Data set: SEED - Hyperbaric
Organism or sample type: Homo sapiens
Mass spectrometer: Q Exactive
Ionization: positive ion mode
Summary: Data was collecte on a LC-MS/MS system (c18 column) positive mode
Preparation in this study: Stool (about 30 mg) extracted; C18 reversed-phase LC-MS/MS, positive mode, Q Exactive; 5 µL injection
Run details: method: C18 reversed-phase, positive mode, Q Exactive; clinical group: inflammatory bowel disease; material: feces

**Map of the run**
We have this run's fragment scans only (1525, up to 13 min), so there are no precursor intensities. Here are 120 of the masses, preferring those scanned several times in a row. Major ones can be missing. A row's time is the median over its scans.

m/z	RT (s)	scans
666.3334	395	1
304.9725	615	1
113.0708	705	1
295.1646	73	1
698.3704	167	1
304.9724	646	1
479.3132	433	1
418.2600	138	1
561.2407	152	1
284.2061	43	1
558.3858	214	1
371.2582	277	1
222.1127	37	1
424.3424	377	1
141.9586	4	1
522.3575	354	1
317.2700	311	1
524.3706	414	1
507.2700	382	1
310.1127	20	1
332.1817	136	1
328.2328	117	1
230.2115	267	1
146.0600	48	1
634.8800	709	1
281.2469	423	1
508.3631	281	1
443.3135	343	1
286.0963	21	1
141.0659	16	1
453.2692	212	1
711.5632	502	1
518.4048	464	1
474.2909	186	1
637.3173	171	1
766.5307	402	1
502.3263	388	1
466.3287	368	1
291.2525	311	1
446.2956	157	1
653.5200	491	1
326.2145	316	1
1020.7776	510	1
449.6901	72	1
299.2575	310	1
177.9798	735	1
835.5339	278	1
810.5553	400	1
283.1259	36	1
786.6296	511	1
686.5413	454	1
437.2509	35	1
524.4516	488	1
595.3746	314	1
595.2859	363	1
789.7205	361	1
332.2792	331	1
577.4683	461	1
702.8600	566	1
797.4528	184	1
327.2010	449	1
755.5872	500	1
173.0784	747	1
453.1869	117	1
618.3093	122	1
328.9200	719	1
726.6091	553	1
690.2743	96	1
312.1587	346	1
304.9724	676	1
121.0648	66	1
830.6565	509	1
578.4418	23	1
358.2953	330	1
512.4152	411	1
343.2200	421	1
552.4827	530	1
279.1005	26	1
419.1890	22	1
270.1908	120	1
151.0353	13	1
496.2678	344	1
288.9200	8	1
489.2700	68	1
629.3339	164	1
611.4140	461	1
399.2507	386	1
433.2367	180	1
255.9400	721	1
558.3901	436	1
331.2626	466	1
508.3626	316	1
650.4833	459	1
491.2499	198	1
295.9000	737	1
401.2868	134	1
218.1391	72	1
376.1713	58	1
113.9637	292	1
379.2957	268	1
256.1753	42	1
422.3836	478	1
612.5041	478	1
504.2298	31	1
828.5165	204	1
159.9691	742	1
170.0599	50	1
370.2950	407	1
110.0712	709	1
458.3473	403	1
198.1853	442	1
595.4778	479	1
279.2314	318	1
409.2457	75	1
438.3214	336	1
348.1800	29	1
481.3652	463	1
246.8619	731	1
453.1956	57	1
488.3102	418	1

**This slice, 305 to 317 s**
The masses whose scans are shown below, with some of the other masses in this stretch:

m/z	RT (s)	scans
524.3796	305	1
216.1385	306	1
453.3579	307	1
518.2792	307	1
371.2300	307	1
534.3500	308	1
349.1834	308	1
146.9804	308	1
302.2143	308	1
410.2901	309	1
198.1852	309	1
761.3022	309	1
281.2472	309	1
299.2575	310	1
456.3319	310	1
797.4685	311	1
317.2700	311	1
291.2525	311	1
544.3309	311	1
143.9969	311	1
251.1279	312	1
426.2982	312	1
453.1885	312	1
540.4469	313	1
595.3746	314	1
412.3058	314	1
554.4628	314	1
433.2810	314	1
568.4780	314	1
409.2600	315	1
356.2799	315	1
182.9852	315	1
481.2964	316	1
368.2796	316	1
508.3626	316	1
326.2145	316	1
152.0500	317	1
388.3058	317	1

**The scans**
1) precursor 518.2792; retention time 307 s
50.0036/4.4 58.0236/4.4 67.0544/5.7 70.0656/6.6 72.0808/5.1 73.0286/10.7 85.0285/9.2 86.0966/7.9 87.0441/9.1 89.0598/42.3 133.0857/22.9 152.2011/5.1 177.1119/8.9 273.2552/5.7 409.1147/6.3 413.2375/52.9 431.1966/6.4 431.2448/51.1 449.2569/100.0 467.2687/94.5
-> Low-mass fragments fit 89.0598 C4H9O2+, 87.0441 C4H7O2+, 86.0966 C5H12N+, 85.0285 C4H5O2+, 73.0286 C3H5O2+, 72.0808 C4H10N+, 70.0656 C4H8N+, 67.0544 C5H7+. Tentative formulas, best first: C25H44NO8S+ 0.14.

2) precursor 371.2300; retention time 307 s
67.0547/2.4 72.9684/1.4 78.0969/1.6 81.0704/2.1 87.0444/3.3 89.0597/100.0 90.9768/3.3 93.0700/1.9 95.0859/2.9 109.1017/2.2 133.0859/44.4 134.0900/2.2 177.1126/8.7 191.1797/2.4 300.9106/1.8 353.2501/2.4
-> Low-mass fragments fit 133.0859 C6H13O3+, 89.0597 C4H9O2+.

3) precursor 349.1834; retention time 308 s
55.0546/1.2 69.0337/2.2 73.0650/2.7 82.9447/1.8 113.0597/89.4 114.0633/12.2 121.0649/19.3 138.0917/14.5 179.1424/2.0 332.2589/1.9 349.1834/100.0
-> [M+Na]+ of C14H30O8; best candidate, uncertain: heptaethylene glycol, OCCOCCOCCOCCOCCOCCOCCO. This ion alone may not settle the call. Confidence 0.62.
Peaks: 113.0597 = C6H9O2+ | 121.0649 = C8H9O+ | 349.1834 = precursor

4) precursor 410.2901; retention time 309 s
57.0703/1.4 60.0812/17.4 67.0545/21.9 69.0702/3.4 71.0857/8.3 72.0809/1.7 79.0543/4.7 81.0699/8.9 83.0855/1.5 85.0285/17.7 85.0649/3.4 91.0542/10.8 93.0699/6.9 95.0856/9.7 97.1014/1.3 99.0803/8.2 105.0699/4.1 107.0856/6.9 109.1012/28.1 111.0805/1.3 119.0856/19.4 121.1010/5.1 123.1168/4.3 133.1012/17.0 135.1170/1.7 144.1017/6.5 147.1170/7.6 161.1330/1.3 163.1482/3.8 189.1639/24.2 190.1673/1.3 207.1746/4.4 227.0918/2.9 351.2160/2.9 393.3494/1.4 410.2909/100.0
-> [M+H]+ of CAR 16:3;O, C23H39NO5 (rule-based lipid annotation).
Peaks: 57.0703 = C4H9+ | 60.0812 = C3H10N+ | 67.0545 = C5H7+ | 69.0702 = C5H9+ | 71.0857 = C5H11+ | 72.0809 = C4H10N+ | 79.0543 = C6H7+ | 81.0699 = C6H9+ | 83.0855 = C6H11+ | 85.0285 = C4H5O2+ | 85.0649 = C5H9O+ | 91.0542 = C7H7+ | 93.0699 = C7H9+ | 95.0856 = C7H11+ | 97.1014 = C7H13+ | 99.0803 = C6H11O+ | 105.0699 = C8H9+ | 107.0856 = C8H11+ | 109.1012 = C8H13+ | 111.0805 = C7H11O+ | 119.0856 = C9H11+ | 121.1010 = C9H13+ | 123.1168 = C9H15+ | 133.1012 = C10H13+ | 135.1170 = C10H15+ | 144.1017 = C7H14NO2+ | 147.1170 = C11H15+ | 161.1330 = C12H17+ | 163.1482 = C12H19+ | 189.1639 = C14H21+ | 207.1746 = C14H23O+ | 227.0918 = C11H15O5+ | 351.2160 = C20H31O5+ (loss of C3H9N) | 410.2909 = precursor

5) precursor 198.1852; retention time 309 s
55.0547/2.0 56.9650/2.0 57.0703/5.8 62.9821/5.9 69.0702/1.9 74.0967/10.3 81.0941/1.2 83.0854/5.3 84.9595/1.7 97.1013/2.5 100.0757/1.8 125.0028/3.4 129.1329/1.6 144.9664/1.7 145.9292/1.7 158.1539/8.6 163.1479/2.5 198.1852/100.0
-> Ion C12H24NO+, likely [M+H]+ of C12H23NO; structure open. Confidence 0.90.
Peaks: 55.0547 = C4H7+ | 57.0703 = C4H9+ | 69.0702 = C5H9+ | 74.0967 = C4H12N+ | 83.0854 = C6H11+ | 97.1013 = C7H13+ | 100.0757 = C5H10NO+ (loss of C7H14) | 158.1539 = C9H20NO+ (loss of C3H4) | 163.1479 = C12H19+ (loss of H2O + NH3) | 198.1852 = precursor
Ranked candidates: Azacyclotridecan-2-one, O=C1CCCCCCCCCCCN1 as [M+H]+ (13%) | CCCCCC(O)CC(=O)NCC(C)C as [M+H-H2O]+ (in silico) (3%) | none of these (84%)

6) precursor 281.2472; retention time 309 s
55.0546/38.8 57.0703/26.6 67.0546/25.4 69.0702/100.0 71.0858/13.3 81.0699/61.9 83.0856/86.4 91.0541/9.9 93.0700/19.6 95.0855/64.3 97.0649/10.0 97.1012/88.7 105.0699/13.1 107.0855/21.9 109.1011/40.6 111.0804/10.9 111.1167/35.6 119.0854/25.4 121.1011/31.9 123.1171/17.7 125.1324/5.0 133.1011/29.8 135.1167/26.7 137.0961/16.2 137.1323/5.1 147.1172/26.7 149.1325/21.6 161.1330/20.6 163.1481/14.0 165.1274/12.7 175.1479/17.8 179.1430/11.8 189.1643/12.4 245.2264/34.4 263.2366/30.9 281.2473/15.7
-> Ion formula C18H33O2+; adduct and structure open. Confidence 1.00. Class: Fatty Acyls.
Peaks: 55.0546 = C4H7+ | 57.0703 = C4H9+ | 67.0546 = C5H7+ | 69.0702 = C5H9+ | 71.0858 = C5H11+ | 81.0699 = C6H9+ | 83.0856 = C6H11+ | 91.0541 = C7H7+ | 93.0700 = C7H9+ | 95.0855 = C7H11+ | 97.0649 = C6H9O+ | 97.1012 = C7H13+ | 105.0699 = C8H9+ | 107.0855 = C8H11+ | 109.1011 = C8H13+ | 111.0804 = C7H11O+ | 111.1167 = C8H15+ | 119.0854 = C9H11+ | 121.1011 = C9H13+ | 123.1171 = C9H15+ | 125.1324 = C9H17+ | 133.1011 = C10H13+ | 135.1167 = C10H15+ | 137.0961 = C9H13O+ | 137.1323 = C10H17+ | 147.1172 = C11H15+ | 149.1325 = C11H17+ | 163.1481 = C12H19+ | 165.1274 = C11H17O+ | 179.1430 = C12H19O+ | 245.2264 = C18H29+ (loss of 2 H2O) | 263.2366 = C18H31O+ (loss of H2O) | 281.2473 = precursor

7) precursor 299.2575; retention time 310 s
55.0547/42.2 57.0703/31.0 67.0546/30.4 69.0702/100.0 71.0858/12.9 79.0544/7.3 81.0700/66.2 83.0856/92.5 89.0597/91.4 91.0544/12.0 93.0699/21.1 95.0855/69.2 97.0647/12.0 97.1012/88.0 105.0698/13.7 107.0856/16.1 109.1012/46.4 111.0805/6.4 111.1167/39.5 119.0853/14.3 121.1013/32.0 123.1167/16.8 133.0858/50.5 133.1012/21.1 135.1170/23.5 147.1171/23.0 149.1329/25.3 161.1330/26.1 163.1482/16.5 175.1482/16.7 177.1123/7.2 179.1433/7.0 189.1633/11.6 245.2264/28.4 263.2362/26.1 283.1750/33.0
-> Ion formula C18H35O3+; adduct and structure open. Confidence 1.00.
Peaks: 55.0547 = C4H7+ | 57.0703 = C4H9+ | 67.0546 = C5H7+ | 69.0702 = C5H9+ | 71.0858 = C5H11+ | 79.0544 = C6H7+ | 81.0700 = C6H9+ | 83.0856 = C6H11+ | 91.0544 = C7H7+ | 93.0699 = C7H9+ | 95.0855 = C7H11+ | 97.0647 = C6H9O+ | 97.1012 = C7H13+ | 105.0698 = C8H9+ | 107.0856 = C8H11+ | 109.1012 = C8H13+ | 111.0805 = C7H11O+ | 111.1167 = C8H15+ | 119.0853 = C9H11+ | 121.1013 = C9H13+ | 123.1167 = C9H15+ | 133.1012 = C10H13+ | 135.1170 = C10H15+ | 147.1171 = C11H15+ | 149.1329 = C11H17+ | 161.1330 = C12H17+ | 163.1482 = C12H19+ | 245.2264 = C18H29+ (loss of 3 H2O) | 263.2362 = C18H31O+ (loss of 2 H2O)

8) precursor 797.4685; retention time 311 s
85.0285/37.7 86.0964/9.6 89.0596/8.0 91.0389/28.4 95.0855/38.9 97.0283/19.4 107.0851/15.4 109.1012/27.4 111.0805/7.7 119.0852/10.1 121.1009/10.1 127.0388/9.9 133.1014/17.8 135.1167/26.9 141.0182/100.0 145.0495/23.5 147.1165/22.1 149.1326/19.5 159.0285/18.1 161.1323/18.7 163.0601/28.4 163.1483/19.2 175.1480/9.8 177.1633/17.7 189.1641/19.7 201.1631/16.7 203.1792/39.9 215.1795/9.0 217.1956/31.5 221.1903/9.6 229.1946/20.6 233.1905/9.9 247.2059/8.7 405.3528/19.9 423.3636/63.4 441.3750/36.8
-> Tentatively Soyasaponin III, CC1(C)CC(O)C2(C)CCC3(C)C(=CCC4C5(C)CCC(OC6OC(C(=O)O)C(O)C(O)C6OC6OC(CO)C(O)C(O)C6O)C(C)(CO)C5CCC43C)C2C1 or a related isomer (C42H68O14, [M+H]+). Confidence 0.52.
Peaks: 85.0285 = C4H5O2+ | 89.0596 = C4H9O2+ | 91.0389 = C3H7O3+ | 95.0855 = C7H11+ | 97.0283 = C5H5O2+ | 107.0851 = C8H11+ | 109.1012 = C8H13+ | 111.0805 = C7H11O+ | 119.0852 = C9H11+ | 121.1009 = C9H13+ | 127.0388 = C6H7O3+ | 133.1014 = C10H13+ | 135.1167 = C10H15+ | 141.0182 = C6H5O4+ | 145.0495 = C6H9O4+ | 147.1165 = C11H15+ | 149.1326 = C11H17+ | 159.0285 = C6H7O5+ | 161.1323 = C12H17+ | 163.0601 = C6H11O5+ | 163.1483 = C12H19+ | 175.1480 = C13H19+ | 177.1633 = C13H21+ | 189.1641 = C14H21+ | 201.1631 = C15H21+ | 203.1792 = C15H23+ | 215.1795 = C16H23+ | 217.1956 = C16H25+ | 221.1903 = C15H25O+ | 229.1946 = C17H25+ | 233.1905 = C16H25O+ | 247.2059 = C17H27O+ | 405.3528 = C30H45+ | 423.3636 = C30H47O+
Ranked candidates for C42H68O14 [M+H]+: Soyasaponin III, CC1(C)CC(O)C2(C)CCC3(C)C(=CCC4C5(C)CCC(OC6OC(C(=O)O)C(O)C(O)C6OC6OC(CO)C(O)C(O)C6O)C(C)(CO)C5CCC43C)C2C1 (29%) | none of these (71%)

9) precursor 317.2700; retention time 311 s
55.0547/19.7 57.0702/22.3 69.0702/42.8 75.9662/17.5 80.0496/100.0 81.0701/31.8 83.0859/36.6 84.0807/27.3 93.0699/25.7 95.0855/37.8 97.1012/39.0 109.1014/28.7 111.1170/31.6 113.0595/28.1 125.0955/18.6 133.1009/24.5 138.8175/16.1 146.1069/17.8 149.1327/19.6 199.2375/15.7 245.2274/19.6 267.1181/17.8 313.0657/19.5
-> Low-mass fragments fit 113.0595 C6H9O2+, 111.1170 C8H15+, 109.1014 C8H13+, 97.1012 C7H13+, 95.0855 C7H11+, 93.0699 C7H9+, 84.0807 C5H10N+, 83.0859 C6H11+, 81.0701 C6H9+, 80.0496 C5H6N+, 69.0702 C5H9+, 57.0702 C4H9+, 55.0547 C4H7+. Tentative formulas, best first: C19H33N4+ 0.23.

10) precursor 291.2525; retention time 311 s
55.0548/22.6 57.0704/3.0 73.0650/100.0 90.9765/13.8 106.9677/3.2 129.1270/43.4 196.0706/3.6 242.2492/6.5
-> Best ion formula, uncertain: C16H35O4+. Confidence 0.74.
Peaks: 55.0548 = C4H7+ | 73.0650 = C4H9O+ | 129.1270 = C8H17O+
Ranked candidates for C16H34O4 [M+H]+: 4-[4-(heptoxymethoxy)butoxy]butan-1-ol, CCCCCCCOCOCCCCOCCCCO (17%) | CCCOCCC(C)(C)OCCC(C)(C)OCCOC (7%) | Luperox 101, CC(C)(C)OOC(C)(C)CCC(C)(C)OOC(C)(C)C (6%) | none of these (70%)

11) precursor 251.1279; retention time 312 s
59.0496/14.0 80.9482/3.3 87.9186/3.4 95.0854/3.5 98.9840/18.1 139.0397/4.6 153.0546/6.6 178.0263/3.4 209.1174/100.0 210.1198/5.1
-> Ion formula C14H19O4+; adduct and structure open. Confidence 1.00.
Peaks: 59.0496 = C3H7O+ | 139.0397 = C7H7O3+ | 153.0546 = C8H9O3+ (loss of C6H10O) | 209.1174 = C12H17O3+ (loss of C2H2O)
Ranked candidates: CCCCCc1oc(CCC(=O)O)c(C(=O)O)c1C as [M+H-H2O]+ (12%) | (7-methoxy-2,2-dimethyl-3,4-dihydrochromen-6-yl) acetate, COc1cc2c(cc1OC(C)=O)CCC(C)(C)O2 as [M+H]+ (10%) | none of these (78%)

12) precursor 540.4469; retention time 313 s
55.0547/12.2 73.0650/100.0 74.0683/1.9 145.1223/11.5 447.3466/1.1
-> Ion C28H62NO8+, likely [M+NH4]+ of C28H58O8; structure open. Confidence 0.76.
Peaks: 55.0547 = C4H7+ | 73.0650 = C4H9O+ | 145.1223 = C8H17O2+
Ranked candidates for C28H58O8 [M+NH4]+: Poly THF n7, OCCCCOCCCCOCCCCOCCCCOCCCCOCCCCOCCCCO (48%) | none of these (52%)

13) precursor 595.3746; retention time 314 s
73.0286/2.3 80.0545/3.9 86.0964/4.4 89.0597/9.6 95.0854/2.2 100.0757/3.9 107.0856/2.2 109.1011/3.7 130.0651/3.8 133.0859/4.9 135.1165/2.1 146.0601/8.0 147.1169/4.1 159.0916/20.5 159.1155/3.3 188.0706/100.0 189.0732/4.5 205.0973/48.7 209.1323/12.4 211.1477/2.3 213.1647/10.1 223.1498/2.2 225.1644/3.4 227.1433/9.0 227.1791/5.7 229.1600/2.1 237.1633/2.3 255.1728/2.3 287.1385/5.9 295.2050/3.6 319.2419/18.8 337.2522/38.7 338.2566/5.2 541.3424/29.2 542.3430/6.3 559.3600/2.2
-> Neutral formula C35H50N2O6 ([M+H]+); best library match Trp-CA, SMILES CC(CCC(=O)NC(Cc1c[nH]c2ccccc12)C(=O)O)C1CCC2C3C(O)CC4CC(O)CCC4(C)C3CC(O)C12C.
Peaks: 100.0757 = C5H10NO+ | 107.0856 = C8H11+ | 130.0651 = C9H8N+ indolylmethyl (quinolinium) | 146.0601 = C9H8NO+ | 147.1169 = C11H15+ | 159.0916 = C10H11N2+ tryptophan immonium | 188.0706 = C11H10NO2+ from *C(Cc1c[nH]c2ccccc12)C(=O)O | 205.0973 = C11H13N2O2+ from *NC(Cc1c[nH]c2ccccc12)C(=O)O | 209.1323 = C16H17+ | 211.1477 = C16H19+ | 213.1647 = C16H21+ | 225.1644 = C17H21+ | 227.1433 = C16H19O+ | 227.1791 = C17H23+ | 237.1633 = C18H21+ | 287.1385 = C16H19N2O3+ from *C(C)CCC(=O)NC(Cc1c[nH]c2ccccc12)C(=O)O | 295.2050 = C21H27O+ | 319.2419 = C24H31+ | 337.2522 = C24H33O+ | 541.3424 = C35H45N2O3+ (loss of 3 H2O)

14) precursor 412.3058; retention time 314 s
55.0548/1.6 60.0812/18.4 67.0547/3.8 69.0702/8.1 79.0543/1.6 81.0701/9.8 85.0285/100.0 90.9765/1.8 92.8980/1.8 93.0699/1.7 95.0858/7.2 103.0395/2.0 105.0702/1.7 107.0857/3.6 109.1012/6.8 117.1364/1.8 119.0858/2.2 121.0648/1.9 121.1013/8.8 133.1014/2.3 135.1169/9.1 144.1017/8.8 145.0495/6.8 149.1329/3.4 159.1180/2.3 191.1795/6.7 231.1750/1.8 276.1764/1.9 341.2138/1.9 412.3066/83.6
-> Lipid: CAR 16:2;O (C23H41NO5, [M+H]+).
Peaks: 60.0812 = C3H10N+ | 69.0702 = C5H9+ | 81.0701 = C6H9+ | 85.0285 = C4H5O2+ | 95.0858 = C7H11+ | 109.1012 = C8H13+ | 121.1013 = C9H13+ | 135.1169 = C10H15+ | 144.1017 = C7H14NO2+ | 145.0495 = C6H9O4+ | 191.1795 = C14H23+ | 412.3066 = precursor

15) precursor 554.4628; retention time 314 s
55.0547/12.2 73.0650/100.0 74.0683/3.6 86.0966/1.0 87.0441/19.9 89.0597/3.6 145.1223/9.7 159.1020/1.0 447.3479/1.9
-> Best ion formula, uncertain: C29H64NO8+. Confidence 0.59.
Peaks: 55.0547 = C4H7+ | 73.0650 = C4H9O+ | 87.0441 = C4H7O2+ | 145.1223 = C8H17O2+
Ranked candidates for C29H60O8 [M+NH4]+: CCCCCCCCCCCCCOCCOCCOCCOCCOCCOCCOCCOCC (11%) | CCCCCCCCCCCCCCCOCCOCCOCCOCCOCCOCCOCCO (4%) | none of these (85%)

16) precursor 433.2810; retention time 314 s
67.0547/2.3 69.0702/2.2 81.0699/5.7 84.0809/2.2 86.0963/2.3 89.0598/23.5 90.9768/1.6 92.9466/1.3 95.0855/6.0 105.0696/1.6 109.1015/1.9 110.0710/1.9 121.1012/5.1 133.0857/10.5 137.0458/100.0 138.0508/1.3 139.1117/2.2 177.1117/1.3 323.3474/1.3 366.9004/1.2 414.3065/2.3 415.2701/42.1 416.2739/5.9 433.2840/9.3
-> Best ion formula, uncertain: C23H37N4O4+. Confidence 0.54.
Peaks: 81.0699 = C6H9+ | 95.0855 = C7H11+ | 121.1012 = C9H13+ | 137.0458 = C5H5N4O+ | 415.2701 = C23H35N4O3+ (loss of H2O) | 433.2840 = precursor

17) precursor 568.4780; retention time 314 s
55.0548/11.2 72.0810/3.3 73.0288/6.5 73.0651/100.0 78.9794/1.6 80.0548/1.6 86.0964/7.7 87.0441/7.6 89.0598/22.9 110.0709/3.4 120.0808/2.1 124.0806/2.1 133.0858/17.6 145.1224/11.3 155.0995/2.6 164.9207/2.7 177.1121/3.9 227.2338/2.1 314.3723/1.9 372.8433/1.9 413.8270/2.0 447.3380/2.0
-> Best ion formula, uncertain: C30H66NO8+. Confidence 0.50.
Peaks: 55.0548 = C4H7+ | 73.0288 = C3H5O2+ | 73.0651 = C4H9O+ | 87.0441 = C4H7O2+ | 145.1224 = C8H17O2+
Ranked candidates for C30H62O8 [M+NH4]+: CCCCCCCCCCCCCCCCOCCOCCOCCOCCOCCOCCOCCO (29%) | CCCCCCCCCCOCCOCCOCCOCCOCCOCCOCCOCCCCCC (4%) | CCCCCCCCOCCOCCOCCOCCOCCOCCOCCOCCCCCCCC (4%) | none of these (63%)

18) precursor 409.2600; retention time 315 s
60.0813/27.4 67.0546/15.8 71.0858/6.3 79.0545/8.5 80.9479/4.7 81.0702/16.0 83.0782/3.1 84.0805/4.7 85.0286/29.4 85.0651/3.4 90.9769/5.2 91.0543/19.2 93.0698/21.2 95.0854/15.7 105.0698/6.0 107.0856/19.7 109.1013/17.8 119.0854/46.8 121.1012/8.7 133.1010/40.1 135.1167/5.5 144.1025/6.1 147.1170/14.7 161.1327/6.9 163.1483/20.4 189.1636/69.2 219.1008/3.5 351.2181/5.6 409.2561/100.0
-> Tentative formulas, best first: C24H33N4O2+ 0.51. Top candidate: [M+H]+ of C24H32N4O2. Assuming C24H33N4O2+: fragment formulas: 351.2181 C21H27N4O+, 189.1636 C14H21+, 163.1483 C12H19+, 161.1327 C12H17+, 147.1170 C11H15+, 144.1025 C7H14NO2+, 135.1167 C10H15+, 133.1010 C10H13+, 121.1012 C9H13+, 119.0854 C9H11+, 109.1013 C8H13+, 107.0856 C8H11+, 105.0698 C8H9+, 95.0854 C7H11+, 93.0698 C7H9+, 91.0543 C7H7+, 85.0651 C5H9O+, 85.0286 C4H5O2+, 84.0805 C5H10N+, 81.0702 C6H9+, 79.0545 C6H7+, 71.0858 C5H11+, 67.0546 C5H7+, 60.0813 C3H10N+.

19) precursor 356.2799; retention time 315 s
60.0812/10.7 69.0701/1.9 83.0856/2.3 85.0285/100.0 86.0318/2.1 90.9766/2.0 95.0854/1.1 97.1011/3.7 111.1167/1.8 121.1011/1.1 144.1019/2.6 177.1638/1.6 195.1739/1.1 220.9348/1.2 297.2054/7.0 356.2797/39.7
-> acylcarnitine; CAR 13:1; C20H37NO4; [M+H]+.
Peaks: 60.0812 = C3H10N+ | 85.0285 = C4H5O2+ | 297.2054 = C17H29O4+ (loss of C3H9N) | 356.2797 = precursor

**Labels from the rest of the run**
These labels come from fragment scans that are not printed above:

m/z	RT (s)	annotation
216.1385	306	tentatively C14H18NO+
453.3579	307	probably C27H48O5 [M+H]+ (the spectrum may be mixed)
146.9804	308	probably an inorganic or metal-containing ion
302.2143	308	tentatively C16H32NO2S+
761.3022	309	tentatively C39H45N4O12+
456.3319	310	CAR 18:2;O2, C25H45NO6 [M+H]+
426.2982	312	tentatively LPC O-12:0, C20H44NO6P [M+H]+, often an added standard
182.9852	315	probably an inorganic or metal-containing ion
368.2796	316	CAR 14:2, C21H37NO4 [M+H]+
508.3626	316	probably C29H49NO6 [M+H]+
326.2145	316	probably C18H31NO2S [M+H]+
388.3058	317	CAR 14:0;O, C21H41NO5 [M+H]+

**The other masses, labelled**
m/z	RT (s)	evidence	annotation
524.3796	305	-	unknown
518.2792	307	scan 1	unknown
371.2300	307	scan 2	unknown
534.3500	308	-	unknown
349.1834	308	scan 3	tentatively heptaethylene glycol, C14H30O8 [M+Na]+, usually a lab contaminant
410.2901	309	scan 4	CAR 16:3;O, C23H39NO5 [M+H]+
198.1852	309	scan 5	probably C12H23NO [M+H]+
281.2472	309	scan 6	C18H33O2+
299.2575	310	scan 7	C18H35O3+
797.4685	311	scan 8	tentatively Soyasaponin III or an isomer, C42H68O14 [M+H]+
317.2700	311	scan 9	unknown
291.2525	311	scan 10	tentatively C16H35O4+
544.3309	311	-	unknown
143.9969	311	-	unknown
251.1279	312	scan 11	C14H19O4+
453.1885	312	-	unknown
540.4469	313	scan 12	probably C28H58O8 [M+NH4]+
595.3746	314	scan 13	putatively Trp-CA, C35H50N2O6 [M+H]+
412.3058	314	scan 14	CAR 16:2;O, C23H41NO5 [M+H]+
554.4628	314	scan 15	tentatively C29H64NO8+
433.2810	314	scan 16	tentatively C23H37N4O4+
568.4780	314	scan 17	tentatively C30H66NO8+
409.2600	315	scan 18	unknown
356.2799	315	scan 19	CAR 13:1, C20H37NO4 [M+H]+
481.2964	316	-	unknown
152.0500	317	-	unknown